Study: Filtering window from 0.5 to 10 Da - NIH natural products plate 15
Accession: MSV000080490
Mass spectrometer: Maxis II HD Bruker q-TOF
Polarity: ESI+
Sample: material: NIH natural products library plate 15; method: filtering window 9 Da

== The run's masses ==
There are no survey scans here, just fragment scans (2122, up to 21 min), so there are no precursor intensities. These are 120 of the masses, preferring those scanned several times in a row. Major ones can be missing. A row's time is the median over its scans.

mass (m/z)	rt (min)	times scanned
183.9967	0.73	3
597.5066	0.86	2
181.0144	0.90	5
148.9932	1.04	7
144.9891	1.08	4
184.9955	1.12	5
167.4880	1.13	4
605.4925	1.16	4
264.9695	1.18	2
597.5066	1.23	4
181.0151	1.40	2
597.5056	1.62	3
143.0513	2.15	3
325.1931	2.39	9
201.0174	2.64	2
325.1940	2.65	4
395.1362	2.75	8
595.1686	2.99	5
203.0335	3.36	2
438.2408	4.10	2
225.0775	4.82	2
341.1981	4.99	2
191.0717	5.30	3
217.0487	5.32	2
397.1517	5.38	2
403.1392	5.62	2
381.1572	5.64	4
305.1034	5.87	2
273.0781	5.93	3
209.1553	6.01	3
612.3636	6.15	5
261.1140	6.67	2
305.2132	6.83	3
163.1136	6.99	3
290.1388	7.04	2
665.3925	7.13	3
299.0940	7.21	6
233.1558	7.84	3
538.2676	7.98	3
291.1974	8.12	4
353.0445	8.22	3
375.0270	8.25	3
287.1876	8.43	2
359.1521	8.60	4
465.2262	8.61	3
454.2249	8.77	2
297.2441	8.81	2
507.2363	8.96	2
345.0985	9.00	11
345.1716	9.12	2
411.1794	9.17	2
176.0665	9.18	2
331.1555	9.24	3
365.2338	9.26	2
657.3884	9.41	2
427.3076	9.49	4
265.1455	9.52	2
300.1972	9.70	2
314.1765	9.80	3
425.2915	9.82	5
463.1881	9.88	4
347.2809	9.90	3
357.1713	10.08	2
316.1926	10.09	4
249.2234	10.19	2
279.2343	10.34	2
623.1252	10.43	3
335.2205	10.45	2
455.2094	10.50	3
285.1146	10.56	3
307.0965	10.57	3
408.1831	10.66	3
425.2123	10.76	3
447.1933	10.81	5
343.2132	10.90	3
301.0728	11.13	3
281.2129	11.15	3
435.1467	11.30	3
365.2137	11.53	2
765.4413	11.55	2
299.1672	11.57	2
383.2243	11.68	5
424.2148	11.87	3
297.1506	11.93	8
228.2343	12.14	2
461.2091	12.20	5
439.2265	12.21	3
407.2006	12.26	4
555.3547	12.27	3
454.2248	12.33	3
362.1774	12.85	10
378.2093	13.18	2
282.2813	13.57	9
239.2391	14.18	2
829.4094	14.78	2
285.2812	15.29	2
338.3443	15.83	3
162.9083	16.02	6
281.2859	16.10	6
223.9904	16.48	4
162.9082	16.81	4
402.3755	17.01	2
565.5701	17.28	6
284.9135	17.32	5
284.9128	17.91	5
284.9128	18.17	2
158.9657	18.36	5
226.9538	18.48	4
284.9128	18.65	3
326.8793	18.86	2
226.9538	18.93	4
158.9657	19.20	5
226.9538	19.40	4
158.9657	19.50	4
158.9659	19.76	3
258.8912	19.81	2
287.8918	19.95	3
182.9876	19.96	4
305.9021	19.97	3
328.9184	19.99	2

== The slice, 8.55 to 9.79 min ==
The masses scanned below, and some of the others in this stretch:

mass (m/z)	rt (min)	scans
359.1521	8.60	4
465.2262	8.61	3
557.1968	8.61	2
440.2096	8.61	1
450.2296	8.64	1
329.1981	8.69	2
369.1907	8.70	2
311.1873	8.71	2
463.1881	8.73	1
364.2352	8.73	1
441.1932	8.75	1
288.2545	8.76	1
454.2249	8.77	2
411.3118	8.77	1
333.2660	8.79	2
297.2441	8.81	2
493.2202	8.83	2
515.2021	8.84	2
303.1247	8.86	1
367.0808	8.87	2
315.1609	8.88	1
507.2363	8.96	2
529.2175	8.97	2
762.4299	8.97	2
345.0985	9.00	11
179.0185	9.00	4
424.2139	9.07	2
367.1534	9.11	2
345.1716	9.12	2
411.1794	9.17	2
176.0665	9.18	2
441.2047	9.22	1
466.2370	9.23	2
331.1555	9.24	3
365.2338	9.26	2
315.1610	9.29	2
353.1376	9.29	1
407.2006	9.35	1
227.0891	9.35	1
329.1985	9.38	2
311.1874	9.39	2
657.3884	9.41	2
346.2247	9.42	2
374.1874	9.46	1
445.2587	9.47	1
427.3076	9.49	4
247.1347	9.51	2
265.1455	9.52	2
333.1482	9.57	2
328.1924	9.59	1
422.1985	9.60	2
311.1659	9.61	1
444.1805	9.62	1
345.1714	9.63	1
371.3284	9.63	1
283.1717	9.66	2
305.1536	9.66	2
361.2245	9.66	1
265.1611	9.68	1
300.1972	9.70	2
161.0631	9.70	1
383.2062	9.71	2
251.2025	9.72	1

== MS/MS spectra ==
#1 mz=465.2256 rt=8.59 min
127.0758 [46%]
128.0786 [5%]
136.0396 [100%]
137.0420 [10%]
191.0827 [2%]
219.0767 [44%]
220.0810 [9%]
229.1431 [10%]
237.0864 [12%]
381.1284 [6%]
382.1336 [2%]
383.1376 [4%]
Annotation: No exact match. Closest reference: 2-ethyl-4-[(z)-2-[(3-formamido-2-hydroxybenzoyl)amino]but-2-enoyl]oxy-3-(2-methylbutanoyloxy)pentanoic acid, CC=C(NC(=O)c1cccc(NC=O)c1O)C(=O)OC(C)C(OC(=O)C(C)CC)C(CC)C(=O)O ([M+H]+ 493.2181), shifted by -27.9949 (-CO). Likely C23H32N2O8, observed as [M+H]+. The link is tentative.
Peaks: m/z 127.0758 C7H11O2+; m/z 136.0396 C7H6NO2+; m/z 191.0827 C10H11N2O2+; m/z 219.0767 C11H11N2O3+; m/z 229.1431 C12H21O4+; m/z 237.0864 C11H13N2O4+

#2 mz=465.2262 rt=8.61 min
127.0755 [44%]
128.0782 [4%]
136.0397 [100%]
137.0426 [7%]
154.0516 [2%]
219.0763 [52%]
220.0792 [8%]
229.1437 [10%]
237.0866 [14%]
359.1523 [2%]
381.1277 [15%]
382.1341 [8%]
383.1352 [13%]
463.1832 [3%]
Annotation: Likely formula C23H32N2O8 ([M+H]+, ion C23H33N2O8+).
Structure candidates for C23H32N2O8 [M+H]+, most likely first: CCC(C)C(=O)OC1C(C)OC(=O)C(NC(=O)c2cccc(N)c2O)C(C)OC(=O)C1CC (in silico) 11%; CC=C(NC(=O)c1cccc(N)c1O)C(=O)OC(C)C(OC(=O)C(C)CC)C(CC)C(=O)O (in silico) 7%; something else 82%
Peaks: m/z 127.0755 C7H11O2+; m/z 136.0397 C7H6NO2+; m/z 219.0763 C11H11N2O3+; m/z 229.1437 C12H21O4+; m/z 237.0866 C11H13N2O4+; m/z 383.1352 C21H21NO6+•

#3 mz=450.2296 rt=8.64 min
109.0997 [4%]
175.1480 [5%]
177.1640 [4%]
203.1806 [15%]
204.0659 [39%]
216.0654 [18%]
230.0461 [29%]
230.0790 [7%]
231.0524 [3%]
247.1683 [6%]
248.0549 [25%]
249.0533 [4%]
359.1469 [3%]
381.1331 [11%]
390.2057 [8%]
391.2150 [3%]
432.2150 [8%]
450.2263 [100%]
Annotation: Tentative composition C27H32NO5+.
Structure candidates for C27H31NO5 [M+H]+, most likely first: CC=CC1C(C(=O)c2c(O)c(-c3ccc(O)cc3)c[nH]c2=O)C=C(C)C2CCC(CO)CC21 8%; CC=CC1C2CC(C)CCC2C(C)(O)C2Oc3[nH]cc(-c4ccc(O)cc4)c(=O)c3C(=O)C12 8%; CC1=CC(C(=O)c2c(O)c(-c3ccc(O)cc3)c[nH]c2=O)C(C2OC2C)C2CC(C)CCC12 4%; Campyridone D, CC=CC1C2CC(C)CCC2C(C)(O)C2Oc3c(-c4ccc(O)cc4)cnc(O)c3C(=O)C12 4%; something else 76%
Peaks: m/z 175.1480 C13H19+; m/z 177.1640 C13H21+; m/z 203.1806 C15H23+; m/z 204.0659 C11H10NO3+; m/z 216.0654 C12H10NO3+; m/z 230.0461 C12H8NO4+; m/z 248.0549 C12H10NO5+; m/z 390.2057 C25H28NO3+; m/z 450.2263 C27H32NO5+ precursor

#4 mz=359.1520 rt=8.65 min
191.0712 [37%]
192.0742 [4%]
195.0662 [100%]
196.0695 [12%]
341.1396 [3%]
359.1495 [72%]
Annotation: C20H22O6, seen as [M+H]+. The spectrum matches 3-(3,4-dimethoxyphenyl)-1-(2,4,6-trimethoxyphenyl)prop-2-en-1-one, O(C)c1cc(C=CC(=O)c2c(OC)cc(OC)cc2OC)ccc1OC (MSI level 2). (Phenylpropanoids and polyketides / Linear 1,3-diarylpropanoids).
Peaks: m/z 191.0712 C11H11O3+; m/z 195.0662 C10H11O4+; m/z 341.1396 C20H21O5+; m/z 359.1495 C20H23O6+ precursor

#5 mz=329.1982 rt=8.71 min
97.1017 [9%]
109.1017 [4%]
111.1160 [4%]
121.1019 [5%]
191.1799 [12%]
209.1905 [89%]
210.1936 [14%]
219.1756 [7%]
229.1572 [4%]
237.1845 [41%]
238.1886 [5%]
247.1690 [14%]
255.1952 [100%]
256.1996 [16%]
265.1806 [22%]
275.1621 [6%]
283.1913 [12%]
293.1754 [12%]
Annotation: C17H28O6, [M+H]+: 2-[(1S)-1-carboxyundecyl]-5-oxotetrahydrofuran-2-carboxylic acid or an isomer (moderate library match). O=C1CCC(C(=O)O)(C(CCCCCCCCCC)C(=O)O)O1 Branching and double-bond position are not determined by this spectrum. Belongs to Organic acids and derivatives / Carboxylic acids and derivatives.
Peaks: m/z 109.1017 C8H13+; m/z 121.1019 C9H13+; m/z 191.1799 C14H23+; m/z 209.1905 C14H25O+; m/z 219.1756 C15H23O+; m/z 237.1845 C15H25O2+; m/z 247.1690 C16H23O2+; m/z 255.1952 C15H27O3+; m/z 265.1806 C16H25O3+; m/z 283.1913 C16H27O4+; m/z 293.1754 C17H25O4+

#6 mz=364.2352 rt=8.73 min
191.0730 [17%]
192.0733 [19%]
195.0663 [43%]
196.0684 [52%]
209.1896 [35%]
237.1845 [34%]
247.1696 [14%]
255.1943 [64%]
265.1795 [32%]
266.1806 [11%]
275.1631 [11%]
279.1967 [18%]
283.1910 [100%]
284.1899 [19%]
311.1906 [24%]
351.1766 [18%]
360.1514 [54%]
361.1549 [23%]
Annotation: Likely 3-Hydroxytetradecane-1,3,4-tricarboxylate, CCCCCCCCCCC(C(=O)O)C(O)(CCC(=O)O)C(=O)O or a close isomer (C17H30O7, [M+NH4]+).

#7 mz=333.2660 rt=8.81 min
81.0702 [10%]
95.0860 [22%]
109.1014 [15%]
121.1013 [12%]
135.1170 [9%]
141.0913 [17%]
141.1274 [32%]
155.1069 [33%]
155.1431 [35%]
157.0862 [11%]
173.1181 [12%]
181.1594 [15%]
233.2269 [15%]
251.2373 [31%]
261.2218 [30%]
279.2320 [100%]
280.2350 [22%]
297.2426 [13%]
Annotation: Ion formula C18H37O5+; adduct and structure open. This ion alone may not settle the call.
Peaks: m/z 81.0702 C6H9+; m/z 95.0860 C7H11+; m/z 109.1014 C8H13+; m/z 121.1013 C9H13+; m/z 135.1170 C10H15+; m/z 141.0913 C8H13O2+; m/z 141.1274 C9H17O+; m/z 155.1069 C9H15O2+; m/z 155.1431 C10H19O+; m/z 157.0862 C8H13O3+; m/z 173.1181 C9H17O3+; m/z 181.1594 C12H21O+; m/z 233.2269 C17H29+; m/z 251.2373 C17H31O+; m/z 261.2218 C18H29O+; m/z 279.2320 C18H31O2+; m/z 297.2426 C18H33O3+

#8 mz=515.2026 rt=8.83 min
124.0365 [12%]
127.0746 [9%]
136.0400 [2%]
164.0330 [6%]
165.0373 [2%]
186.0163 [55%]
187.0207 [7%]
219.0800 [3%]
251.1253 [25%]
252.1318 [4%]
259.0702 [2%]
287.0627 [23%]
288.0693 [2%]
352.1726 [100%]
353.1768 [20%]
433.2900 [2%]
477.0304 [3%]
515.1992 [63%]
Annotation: Tentative: 2-ethyl-4-[(Z)-2-[(3-formamido-2-hydroxybenzoyl)amino]but-2-enoyl]oxy-3-(2-methylbutanoyloxy)pentanoic acid (C24H32N2O9, [M+Na]+), CCC(=NC(=O)c1cccc(NC=O)c1O)C(=O)OC(C)C(OC(=O)C(C)CC)C(CC)C(=O)O, or a close isomer.
Peaks: m/z 124.0365 C4H7NNaO2+; m/z 127.0746 C7H11O2+; m/z 186.0163 C8H5NNaO3+; m/z 352.1726 C16H27NNaO6+; m/z 515.1992 C24H32N2NaO9+ precursor

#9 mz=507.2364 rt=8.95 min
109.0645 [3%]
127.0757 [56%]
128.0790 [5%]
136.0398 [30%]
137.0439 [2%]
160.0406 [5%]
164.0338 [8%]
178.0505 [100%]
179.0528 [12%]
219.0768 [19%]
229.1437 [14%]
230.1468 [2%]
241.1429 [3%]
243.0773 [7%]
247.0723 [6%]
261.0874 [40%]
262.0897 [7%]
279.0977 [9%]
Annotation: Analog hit: 2-ethyl-4-[(Z)-2-[(3-formamido-2-hydroxybenzoyl)amino]but-2-enoyl]oxy-3-(2-methylbutanoyloxy)pentanoic acid | CCC(=NC(=O)c1cccc(NC=O)c1O)C(=O)OC(C)C(OC(=O)C(C)CC)C(CC)C(=O)O | [M+H]+ | delta +14.0157 | +CH2. So [M+H]+ of C25H34N2O9. Reads as one more CH2 (methylated form or homolog). The formula is firmer than the structure.
Peaks: m/z 109.0645 C7H9O+; m/z 127.0757 C7H11O2+; m/z 136.0398 C7H6NO2+; m/z 164.0338 C8H6NO3+; m/z 178.0505 C9H8NO3+; m/z 219.0768 C11H11N2O3+; m/z 229.1437 C12H21O4+; m/z 247.0723 C12H11N2O4+; m/z 261.0874 C13H13N2O4+; m/z 279.0977 C13H15N2O5+

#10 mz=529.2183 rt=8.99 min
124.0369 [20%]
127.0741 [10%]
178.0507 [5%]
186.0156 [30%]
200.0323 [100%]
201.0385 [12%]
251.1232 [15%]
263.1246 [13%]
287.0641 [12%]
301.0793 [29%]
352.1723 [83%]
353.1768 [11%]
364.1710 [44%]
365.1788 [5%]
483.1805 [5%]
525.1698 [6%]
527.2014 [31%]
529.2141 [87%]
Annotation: Comes out with scan 9, and together they fit one molecule, C25H34N2O9, as [M+H]+ there and [M+Na]+ here. The ion is then C25H34N2NaO9+.
Structure candidates for C25H34N2O9 [M+Na]+, most likely first: CCC(C)C(=O)OC1C(C)OC(=O)C(NC(=O)c2cccc(NC(C)=O)c2O)C(C)OC(=O)C1CC (in silico) 8%; CCC1C(=O)OC(C)C(NC(=O)c2cccc(NC(C)=O)c2O)C(=O)OC(C)C1OC(=O)CC(C)C (in silico) 8%; something else 84%
Peaks: m/z 124.0369 C4H7NNaO2+; m/z 127.0741 C5H12NaO2+; m/z 178.0507 C9H8NO3+; m/z 186.0156 C8H5NNaO3+; m/z 200.0323 C9H7NNaO3+; m/z 251.1232 C9H19N2O6+; m/z 287.0641 C12H12N2NaO5+; m/z 301.0793 C13H14N2NaO5+; m/z 352.1723 C16H27NNaO6+; m/z 529.2141 C25H34N2NaO9+ precursor

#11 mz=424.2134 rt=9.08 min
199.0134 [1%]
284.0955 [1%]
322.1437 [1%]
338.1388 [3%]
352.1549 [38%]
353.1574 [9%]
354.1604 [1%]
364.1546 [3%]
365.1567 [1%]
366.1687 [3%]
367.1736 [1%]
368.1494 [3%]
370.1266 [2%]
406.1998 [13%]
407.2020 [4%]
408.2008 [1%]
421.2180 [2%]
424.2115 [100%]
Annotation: Likely formula C25H29NO5 ([M+H]+, ion C25H30NO5+). Likely class: Quinolines and derivatives.
Peaks: m/z 338.1388 C20H20NO4+; m/z 352.1549 C21H22NO4+; m/z 364.1546 C22H22NO4+; m/z 366.1687 C22H24NO4+; m/z 368.1494 C21H22NO5+; m/z 424.2115 C25H30NO5+ precursor

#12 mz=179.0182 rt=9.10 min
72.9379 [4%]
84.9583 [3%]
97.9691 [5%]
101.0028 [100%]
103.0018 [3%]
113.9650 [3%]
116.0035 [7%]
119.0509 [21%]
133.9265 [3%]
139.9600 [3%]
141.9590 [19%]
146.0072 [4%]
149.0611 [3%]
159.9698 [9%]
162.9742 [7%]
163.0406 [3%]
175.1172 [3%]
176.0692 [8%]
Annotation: Ion formula C4H12NaO2S2+; adduct and structure open. A better scan would help confirm this.
Peaks: m/z 101.0028 C2H6NaOS+

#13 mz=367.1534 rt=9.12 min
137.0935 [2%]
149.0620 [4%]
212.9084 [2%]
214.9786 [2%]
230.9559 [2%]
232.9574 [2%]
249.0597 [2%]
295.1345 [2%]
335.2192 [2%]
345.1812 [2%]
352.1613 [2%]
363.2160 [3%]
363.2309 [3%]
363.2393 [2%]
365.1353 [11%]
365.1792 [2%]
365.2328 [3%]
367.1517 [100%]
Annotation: Tentative composition C20H24NaO5+.

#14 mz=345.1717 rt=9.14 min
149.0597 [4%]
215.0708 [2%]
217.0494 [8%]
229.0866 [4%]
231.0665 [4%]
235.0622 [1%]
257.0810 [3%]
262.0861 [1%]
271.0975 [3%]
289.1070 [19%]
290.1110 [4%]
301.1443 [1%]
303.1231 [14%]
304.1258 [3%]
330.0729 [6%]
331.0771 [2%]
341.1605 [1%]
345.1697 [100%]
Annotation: Likely formula C20H24O5 ([M+H]+, ion C20H25O5+). Likely class: Coumarins and derivatives.
Peaks: m/z 149.0597 C9H9O2+; m/z 215.0708 C13H11O3+; m/z 217.0494 C12H9O4+; m/z 229.0866 C14H13O3+; m/z 231.0665 C13H11O4+; m/z 257.0810 C15H13O4+; m/z 271.0975 C16H15O4+; m/z 289.1070 C16H17O5+; m/z 301.1443 C18H21O4+; m/z 303.1231 C17H19O5+; m/z 345.1697 C20H25O5+ precursor

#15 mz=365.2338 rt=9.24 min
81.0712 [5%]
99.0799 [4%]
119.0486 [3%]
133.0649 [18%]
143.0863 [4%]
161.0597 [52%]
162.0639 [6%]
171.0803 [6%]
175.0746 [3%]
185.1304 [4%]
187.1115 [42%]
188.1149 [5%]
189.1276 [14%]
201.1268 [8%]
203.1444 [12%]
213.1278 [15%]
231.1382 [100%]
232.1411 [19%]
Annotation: Ion formula C21H33O5+; adduct and structure open. Likely class: Naphthofurans.
Peaks: m/z 133.0649 C9H9O+; m/z 161.0597 C10H9O2+; m/z 171.0803 C12H11O+; m/z 187.1115 C13H15O+; m/z 189.1276 C13H17O+; m/z 201.1268 C14H17O+; m/z 203.1444 C14H19O+; m/z 231.1382 C15H19O2+

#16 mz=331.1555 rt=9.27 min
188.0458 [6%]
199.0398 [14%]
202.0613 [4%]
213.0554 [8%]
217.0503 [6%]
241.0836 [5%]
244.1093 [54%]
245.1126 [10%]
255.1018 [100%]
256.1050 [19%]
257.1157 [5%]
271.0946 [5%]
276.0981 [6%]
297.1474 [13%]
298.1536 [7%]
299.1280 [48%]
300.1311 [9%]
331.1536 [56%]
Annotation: Likely formula C19H22O5 ([M+H]+, ion C19H23O5+).
Peaks: m/z 199.0398 C12H7O3+; m/z 213.0554 C13H9O3+; m/z 217.0503 C12H9O4+; m/z 244.1093 C15H16O3+•; m/z 255.1018 C16H15O3+; m/z 299.1280 C18H19O4+; m/z 331.1536 C19H23O5+ precursor

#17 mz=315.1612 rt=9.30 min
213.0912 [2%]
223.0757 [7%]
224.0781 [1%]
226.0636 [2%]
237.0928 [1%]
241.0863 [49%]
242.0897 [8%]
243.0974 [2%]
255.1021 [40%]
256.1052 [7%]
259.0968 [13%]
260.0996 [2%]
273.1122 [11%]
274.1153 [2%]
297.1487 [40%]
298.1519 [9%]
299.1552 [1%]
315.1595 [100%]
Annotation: C19H22O4, [M+H]+: 6-(1,1-dimethylallyl)-2-(1-hydroxy-1-methylethyl)-2,3-dihydro-7h-furo[3,2-g]chromen-7-one or an isomer (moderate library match). c12cc3oc(=O)c(C(C)(C)C=C)cc3cc1CC(C(C)(C)O)O2. Belongs to Phenylpropanoids and polyketides > Coumarins and derivatives.
Peaks: m/z 213.0912 C14H13O2+; m/z 241.0863 C15H13O3+; m/z 255.1021 C16H15O3+; m/z 259.0968 C15H15O4+; m/z 273.1122 C16H17O4+; m/z 315.1595 C19H23O4+ precursor

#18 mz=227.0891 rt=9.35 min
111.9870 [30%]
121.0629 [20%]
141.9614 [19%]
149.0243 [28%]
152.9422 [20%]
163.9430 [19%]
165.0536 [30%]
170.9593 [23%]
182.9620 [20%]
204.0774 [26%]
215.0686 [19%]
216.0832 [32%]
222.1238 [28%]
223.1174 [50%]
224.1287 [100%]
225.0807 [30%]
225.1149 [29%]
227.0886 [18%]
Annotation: No formula scored well. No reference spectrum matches.

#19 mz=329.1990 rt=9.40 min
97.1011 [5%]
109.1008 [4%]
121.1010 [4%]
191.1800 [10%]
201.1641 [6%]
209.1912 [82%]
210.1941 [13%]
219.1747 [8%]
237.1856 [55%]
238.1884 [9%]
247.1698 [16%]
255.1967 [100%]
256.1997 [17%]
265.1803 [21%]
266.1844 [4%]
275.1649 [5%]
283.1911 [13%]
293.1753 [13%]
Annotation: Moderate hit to 2-[(1S)-1-carboxyundecyl]-5-oxotetrahydrofuran-2-carboxylic acid, CCCCCCCCCCC(C(=O)O)C1(C(=O)O)CCC(=O)O1; C17H28O6 as [M+H]+. The formula is firmer than the structure. Branching and double-bond position are not determined by this spectrum. Compound class: Carboxylic acids and derivatives.
Peaks: m/z 109.1008 C8H13+; m/z 121.1010 C9H13+; m/z 191.1800 C14H23+; m/z 201.1641 C15H21+; m/z 209.1912 C14H25O+; m/z 219.1747 C15H23O+; m/z 237.1856 C15H25O2+; m/z 247.1698 C16H23O2+; m/z 255.1967 C15H27O3+; m/z 265.1803 C16H25O3+; m/z 275.1649 C17H23O3+; m/z 283.1911 C16H27O4+; m/z 293.1753 C17H25O4+

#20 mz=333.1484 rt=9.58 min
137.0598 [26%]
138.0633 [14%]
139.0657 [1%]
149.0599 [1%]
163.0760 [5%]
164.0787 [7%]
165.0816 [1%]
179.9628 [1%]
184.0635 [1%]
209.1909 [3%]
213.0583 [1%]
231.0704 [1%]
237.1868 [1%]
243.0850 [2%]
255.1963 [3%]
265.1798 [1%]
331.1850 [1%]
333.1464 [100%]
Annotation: Tentative composition C20H22NaO3+. This ion alone may not settle the call.
Peaks: m/z 137.0598 C8H9O2+; m/z 149.0599 C9H9O2+; m/z 163.0760 C10H11O2+; m/z 333.1464 C20H22NaO3+ precursor

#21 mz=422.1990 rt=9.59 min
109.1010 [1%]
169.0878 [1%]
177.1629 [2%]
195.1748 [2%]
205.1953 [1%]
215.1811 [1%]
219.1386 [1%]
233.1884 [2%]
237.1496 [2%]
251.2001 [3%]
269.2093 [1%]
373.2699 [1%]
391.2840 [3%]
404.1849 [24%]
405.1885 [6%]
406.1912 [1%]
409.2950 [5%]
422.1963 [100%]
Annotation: Tentative composition C26H24N5O+. A better scan would help confirm this.

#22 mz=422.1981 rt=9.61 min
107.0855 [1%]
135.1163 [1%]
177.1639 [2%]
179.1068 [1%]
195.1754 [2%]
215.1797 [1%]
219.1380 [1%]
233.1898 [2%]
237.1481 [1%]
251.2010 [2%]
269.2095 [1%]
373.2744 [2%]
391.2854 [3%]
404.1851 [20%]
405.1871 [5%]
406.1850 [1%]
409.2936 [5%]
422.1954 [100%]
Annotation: Precursor loses H2O to 404.1851. Low-mass fragments fit 135.1163 C10H15+, 107.0855 C8H11+. Formula candidates: C17H32N3O7S+ 0.22. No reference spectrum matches.

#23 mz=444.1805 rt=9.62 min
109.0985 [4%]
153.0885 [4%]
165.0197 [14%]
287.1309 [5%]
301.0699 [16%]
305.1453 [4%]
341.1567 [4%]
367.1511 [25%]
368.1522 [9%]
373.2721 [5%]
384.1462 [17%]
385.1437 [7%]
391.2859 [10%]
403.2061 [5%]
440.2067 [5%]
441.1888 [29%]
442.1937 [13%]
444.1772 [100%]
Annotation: No formula scored well. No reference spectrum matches.

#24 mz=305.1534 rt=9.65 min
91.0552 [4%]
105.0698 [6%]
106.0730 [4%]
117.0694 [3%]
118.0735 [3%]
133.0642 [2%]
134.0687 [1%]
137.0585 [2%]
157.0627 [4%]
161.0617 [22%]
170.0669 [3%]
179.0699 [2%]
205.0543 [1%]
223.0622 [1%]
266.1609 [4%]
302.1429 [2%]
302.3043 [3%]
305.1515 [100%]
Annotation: Tentative composition C19H22NaO2+. This ion alone may not settle the call.

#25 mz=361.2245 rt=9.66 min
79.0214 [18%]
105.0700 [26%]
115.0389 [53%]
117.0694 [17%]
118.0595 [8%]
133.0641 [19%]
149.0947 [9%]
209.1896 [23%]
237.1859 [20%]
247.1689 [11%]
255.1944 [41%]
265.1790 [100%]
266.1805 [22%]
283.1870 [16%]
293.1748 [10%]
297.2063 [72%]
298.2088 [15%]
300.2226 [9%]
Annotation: C18H32O7, [M+H]+: CCCCCCCCCCC(C(=O)O)C(O)(CCC(=O)OC)C(=O)O or an isomer (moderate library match). Chain isomers are possible. (Organic acids and derivatives > Carboxylic acids and derivatives).
Peaks: m/z 105.0700 C8H9+; m/z 115.0389 C5H7O3+; m/z 209.1896 C14H25O+; m/z 237.1859 C15H25O2+; m/z 247.1689 C16H23O2+; m/z 265.1790 C16H25O3+; m/z 293.1748 C17H25O4+; m/z 297.2063 C17H29O4+

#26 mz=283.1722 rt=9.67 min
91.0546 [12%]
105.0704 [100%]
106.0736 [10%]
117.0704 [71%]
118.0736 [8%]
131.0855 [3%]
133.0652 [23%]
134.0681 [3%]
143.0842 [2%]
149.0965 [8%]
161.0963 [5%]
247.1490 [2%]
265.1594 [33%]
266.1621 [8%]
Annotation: Likely formula C19H22O2 ([M+H]+, ion C19H23O2+).
Structure candidates for C19H22O2 [M+H]+, most likely first: 5-hydroxy-1,7-diphenylheptan-3-one, O=C(CCc1ccccc1)CC(O)CCc1ccccc1 17%; something else 83%
Peaks: m/z 91.0546 C7H7+; m/z 105.0704 C8H9+; m/z 117.0704 C9H9+; m/z 133.0652 C9H9O+; m/z 149.0965 C10H13O+; m/z 161.0963 C11H13O+; m/z 265.1594 C19H21O+

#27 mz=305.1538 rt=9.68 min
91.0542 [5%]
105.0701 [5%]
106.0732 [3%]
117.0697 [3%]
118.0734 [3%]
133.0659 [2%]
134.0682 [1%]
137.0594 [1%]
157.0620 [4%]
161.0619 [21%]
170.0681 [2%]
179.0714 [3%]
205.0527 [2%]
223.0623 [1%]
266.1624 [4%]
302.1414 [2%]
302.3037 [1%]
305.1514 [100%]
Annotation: Appears at about the same time as scan 26, and the two masses fit one molecule, C19H22O2, as [M+H]+ there and [M+Na]+ here. So this ion is probably C19H22NaO2+.

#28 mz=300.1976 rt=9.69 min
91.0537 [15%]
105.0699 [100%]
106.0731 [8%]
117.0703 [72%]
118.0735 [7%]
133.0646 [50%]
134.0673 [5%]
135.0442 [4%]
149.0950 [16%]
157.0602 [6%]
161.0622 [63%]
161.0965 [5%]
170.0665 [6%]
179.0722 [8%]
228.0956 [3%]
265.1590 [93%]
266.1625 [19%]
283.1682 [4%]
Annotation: Appears at about the same time as scan 26, and the two masses fit one molecule, C19H22O2, as [M+H]+ there and [M+NH4]+ here. [M+NH4]+ of C19H22O2; best candidate, uncertain: 5-hydroxy-1,7-diphenylheptan-3-one, O=C(CCc1ccccc1)CC(O)CCc1ccccc1.
Structure candidates for C19H22O2 [M+NH4]+, most likely first: 5-hydroxy-1,7-diphenylheptan-3-one, O=C(CCc1ccccc1)CC(O)CCc1ccccc1 68%; something else 32%
Peaks: m/z 91.0537 C7H7+; m/z 105.0699 C8H9+; m/z 117.0703 C9H9+; m/z 133.0646 C9H9O+; m/z 161.0965 C11H13O+; m/z 265.1590 C19H21O+

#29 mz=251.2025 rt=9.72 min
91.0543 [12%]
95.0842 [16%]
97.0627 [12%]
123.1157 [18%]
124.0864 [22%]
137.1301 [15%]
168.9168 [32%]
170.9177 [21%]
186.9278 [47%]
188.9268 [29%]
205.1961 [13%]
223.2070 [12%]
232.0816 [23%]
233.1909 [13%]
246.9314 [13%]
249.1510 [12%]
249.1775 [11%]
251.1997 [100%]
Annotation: Tentative composition C16H27O2+. Much of the strong signal is not assigned to this ion.

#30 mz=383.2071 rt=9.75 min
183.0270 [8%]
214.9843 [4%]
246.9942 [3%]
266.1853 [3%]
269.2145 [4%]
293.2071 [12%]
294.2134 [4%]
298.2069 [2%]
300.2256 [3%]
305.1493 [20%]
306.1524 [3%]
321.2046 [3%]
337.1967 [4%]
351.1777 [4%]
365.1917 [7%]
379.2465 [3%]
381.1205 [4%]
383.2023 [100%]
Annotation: Comes out with scan 25, and together they fit one molecule, C18H32O7, as [M+H]+ there and [M+Na]+ here. That would make the ion C18H32NaO7+.

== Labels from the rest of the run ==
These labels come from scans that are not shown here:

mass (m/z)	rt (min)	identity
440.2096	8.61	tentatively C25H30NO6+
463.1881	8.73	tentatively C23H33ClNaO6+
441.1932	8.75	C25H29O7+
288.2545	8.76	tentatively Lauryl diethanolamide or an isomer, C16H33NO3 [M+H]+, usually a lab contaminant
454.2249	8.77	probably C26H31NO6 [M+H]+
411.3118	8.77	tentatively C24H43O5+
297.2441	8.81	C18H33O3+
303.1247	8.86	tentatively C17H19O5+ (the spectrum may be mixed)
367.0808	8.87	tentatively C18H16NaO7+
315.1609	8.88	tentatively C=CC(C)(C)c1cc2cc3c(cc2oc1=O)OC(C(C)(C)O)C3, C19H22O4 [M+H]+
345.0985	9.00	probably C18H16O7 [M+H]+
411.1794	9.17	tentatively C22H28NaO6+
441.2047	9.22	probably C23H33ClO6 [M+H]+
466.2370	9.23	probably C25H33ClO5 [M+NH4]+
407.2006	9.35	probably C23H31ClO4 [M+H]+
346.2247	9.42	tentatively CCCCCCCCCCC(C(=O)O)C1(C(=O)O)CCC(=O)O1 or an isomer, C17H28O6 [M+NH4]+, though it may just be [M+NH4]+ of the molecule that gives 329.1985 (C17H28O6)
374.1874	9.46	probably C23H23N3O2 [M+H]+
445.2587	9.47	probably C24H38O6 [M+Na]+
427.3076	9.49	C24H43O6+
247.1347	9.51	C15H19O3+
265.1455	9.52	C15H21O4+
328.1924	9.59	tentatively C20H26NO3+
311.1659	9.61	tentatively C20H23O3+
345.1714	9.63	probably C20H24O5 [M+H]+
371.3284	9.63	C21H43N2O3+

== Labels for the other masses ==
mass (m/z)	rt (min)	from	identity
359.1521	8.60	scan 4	putatively 3-(3,4-dimethoxyphenyl)-1-(2,4,6-trimethoxyphenyl)prop-2-en-1-one, C20H22O6 [M+H]+
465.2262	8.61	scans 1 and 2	probably C23H32N2O8 [M+H]+
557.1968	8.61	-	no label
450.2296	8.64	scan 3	tentatively C27H32NO5+
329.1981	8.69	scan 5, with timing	tentatively 2-[(1S)-1-carboxyundecyl]-5-oxotetrahydrofuran-2-carboxylic acid or an isomer, C17H28O6 [M+H]+, though it may just be [M+H-H2O]+ of the molecule that gives 364.2352 (likely 3-Hydroxytetradecane-1,3,4-tricarboxylate or an isomer)
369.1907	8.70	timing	probably [M+Na]+ of the molecule that gives 364.2352 (likely 3-Hydroxytetradecane-1,3,4-tricarboxylate or an isomer)
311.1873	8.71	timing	probably [M+H-2H2O]+ of the molecule that gives 364.2352 (likely 3-Hydroxytetradecane-1,3,4-tricarboxylate or an isomer)
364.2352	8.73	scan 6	likely 3-Hydroxytetradecane-1,3,4-tricarboxylate or an isomer, C17H30O7 [M+NH4]+
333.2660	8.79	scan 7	probably C18H37O5+
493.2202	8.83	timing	probably [M+H]+ of the molecule that gives 515.2021 (C24H32N2O9)
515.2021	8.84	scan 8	tentatively 2-ethyl-4-[(Z)-2-[(3-formamido-2-hydroxybenzoyl)amino]but-2-enoyl]oxy-3-(2-methylbutanoyloxy)pentanoic acid or an isomer, C24H32N2O9 [M+Na]+
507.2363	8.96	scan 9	probably C25H34N2O9 [M+H]+
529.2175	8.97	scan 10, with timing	probably [M+Na]+ of the molecule that gives 507.2363 (C25H34N2O9)
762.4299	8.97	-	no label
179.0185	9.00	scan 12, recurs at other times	probably C4H12NaO2S2+ (perhaps background, or a peak's tail)
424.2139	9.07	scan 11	probably C25H29NO5 [M+H]+
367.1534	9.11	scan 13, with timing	probably [M+Na]+ of the molecule that gives 345.1716 (C20H24O5)
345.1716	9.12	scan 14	probably C20H24O5 [M+H]+
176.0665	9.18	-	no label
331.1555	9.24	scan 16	probably C19H22O5 [M+H]+
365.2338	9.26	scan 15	C21H33O5+
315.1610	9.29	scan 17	tentatively 6-(1,1-dimethylallyl)-2-(1-hydroxy-1-methylethyl)-2,3-dihydro-7h-furo[3,2-g]chromen-7-one or an isomer, C19H22O4 [M+H]+
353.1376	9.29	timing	probably [M+Na]+ of the molecule that gives 331.1555 (C19H22O5)
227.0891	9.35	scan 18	no label
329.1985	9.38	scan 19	tentatively 2-[(1S)-1-carboxyundecyl]-5-oxotetrahydrofuran-2-carboxylic acid or an isomer, C17H28O6 [M+H]+
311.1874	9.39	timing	probably [M+H-H2O]+ of the molecule that gives 329.1985 (C17H28O6)
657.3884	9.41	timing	probably [2M+H]+ of the molecule that gives 329.1985 (C17H28O6)
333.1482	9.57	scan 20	tentatively C20H22NaO3+
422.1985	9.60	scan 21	tentatively C26H24N5O+
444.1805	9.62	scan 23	no label
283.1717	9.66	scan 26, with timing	probably [M+H]+ of the molecule that gives 300.1972 (tentatively 5-hydroxy-1,7-diphenylheptan-3-one)
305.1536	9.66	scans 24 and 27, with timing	probably [M+Na]+ of the molecule that gives 300.1972 (tentatively 5-hydroxy-1,7-diphenylheptan-3-one)
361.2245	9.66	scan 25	tentatively CCCCCCCCCCC(C(=O)O)C(O)(CCC(=O)OC)C(=O)O or an isomer, C18H32O7 [M+H]+
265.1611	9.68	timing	probably [M+H-H2O]+ of the molecule that gives 300.1972 (tentatively 5-hydroxy-1,7-diphenylheptan-3-one)
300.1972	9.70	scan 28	tentatively 5-hydroxy-1,7-diphenylheptan-3-one, C19H22O2 [M+NH4]+
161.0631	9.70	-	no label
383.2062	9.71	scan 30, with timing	probably [M+Na]+ of the molecule that gives 361.2245 (tentatively CCCCCCCCCCC(C(=O)O)C(O)(CCC(=O)OC)C(=O)O or an isomer)
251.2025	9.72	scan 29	tentatively C16H27O2+ (the spectrum may be mixed)

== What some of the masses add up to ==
- At 8.73 min, 3 masses probably come from one molecule, likely 3-Hydroxytetradecane-1,3,4-tricarboxylate or an isomer (C17H30O7): 364.2352 [M+NH4]+, 369.1907 [M+Na]+ and 311.1873 [M+H-2H2O]+.
- At 8.84 min, 2 masses probably come from one molecule, tentatively 2-ethyl-4-[(Z)-2-[(3-formamido-2-hydroxybenzoyl)amino]but-2-enoyl]oxy-3-(2-methylbutanoyloxy)pentanoic acid or an isomer (C24H32N2O9): 515.2021 [M+Na]+ and 493.2202 [M+H]+.
- At 8.96 min, 2 masses probably come from one molecule, C25H34N2O9: 507.2363 [M+H]+ and 529.2175 [M+Na]+.
- At 9.12 min, 2 masses probably come from one molecule, C20H24O5: 345.1716 [M+H]+ and 367.1534 [M+Na]+.
- At 9.24 min, 2 masses probably come from one molecule, C19H22O5: 331.1555 [M+H]+ and 353.1376 [M+Na]+.
- At 9.38 min, 3 masses probably come from one molecule, tentatively 2-[(1S)-1-carboxyundecyl]-5-oxotetrahydrofuran-2-carboxylic acid or an isomer (C17H28O6): 329.1985 [M+H]+, 311.1874 [M+H-H2O]+ and 657.3884 [2M+H]+.
- At 9.66 min, 2 masses probably come from one molecule, tentatively CCCCCCCCCCC(C(=O)O)C(O)(CCC(=O)OC)C(=O)O or an isomer (C18H32O7): 361.2245 [M+H]+ and 383.2062 [M+Na]+.
- At 9.70 min, 4 masses probably come from one molecule, tentatively 5-hydroxy-1,7-diphenylheptan-3-one (C19H22O2): 300.1972 [M+NH4]+, 283.1717 [M+H]+, 305.1536 [M+Na]+ and 265.1611 [M+H-H2O]+.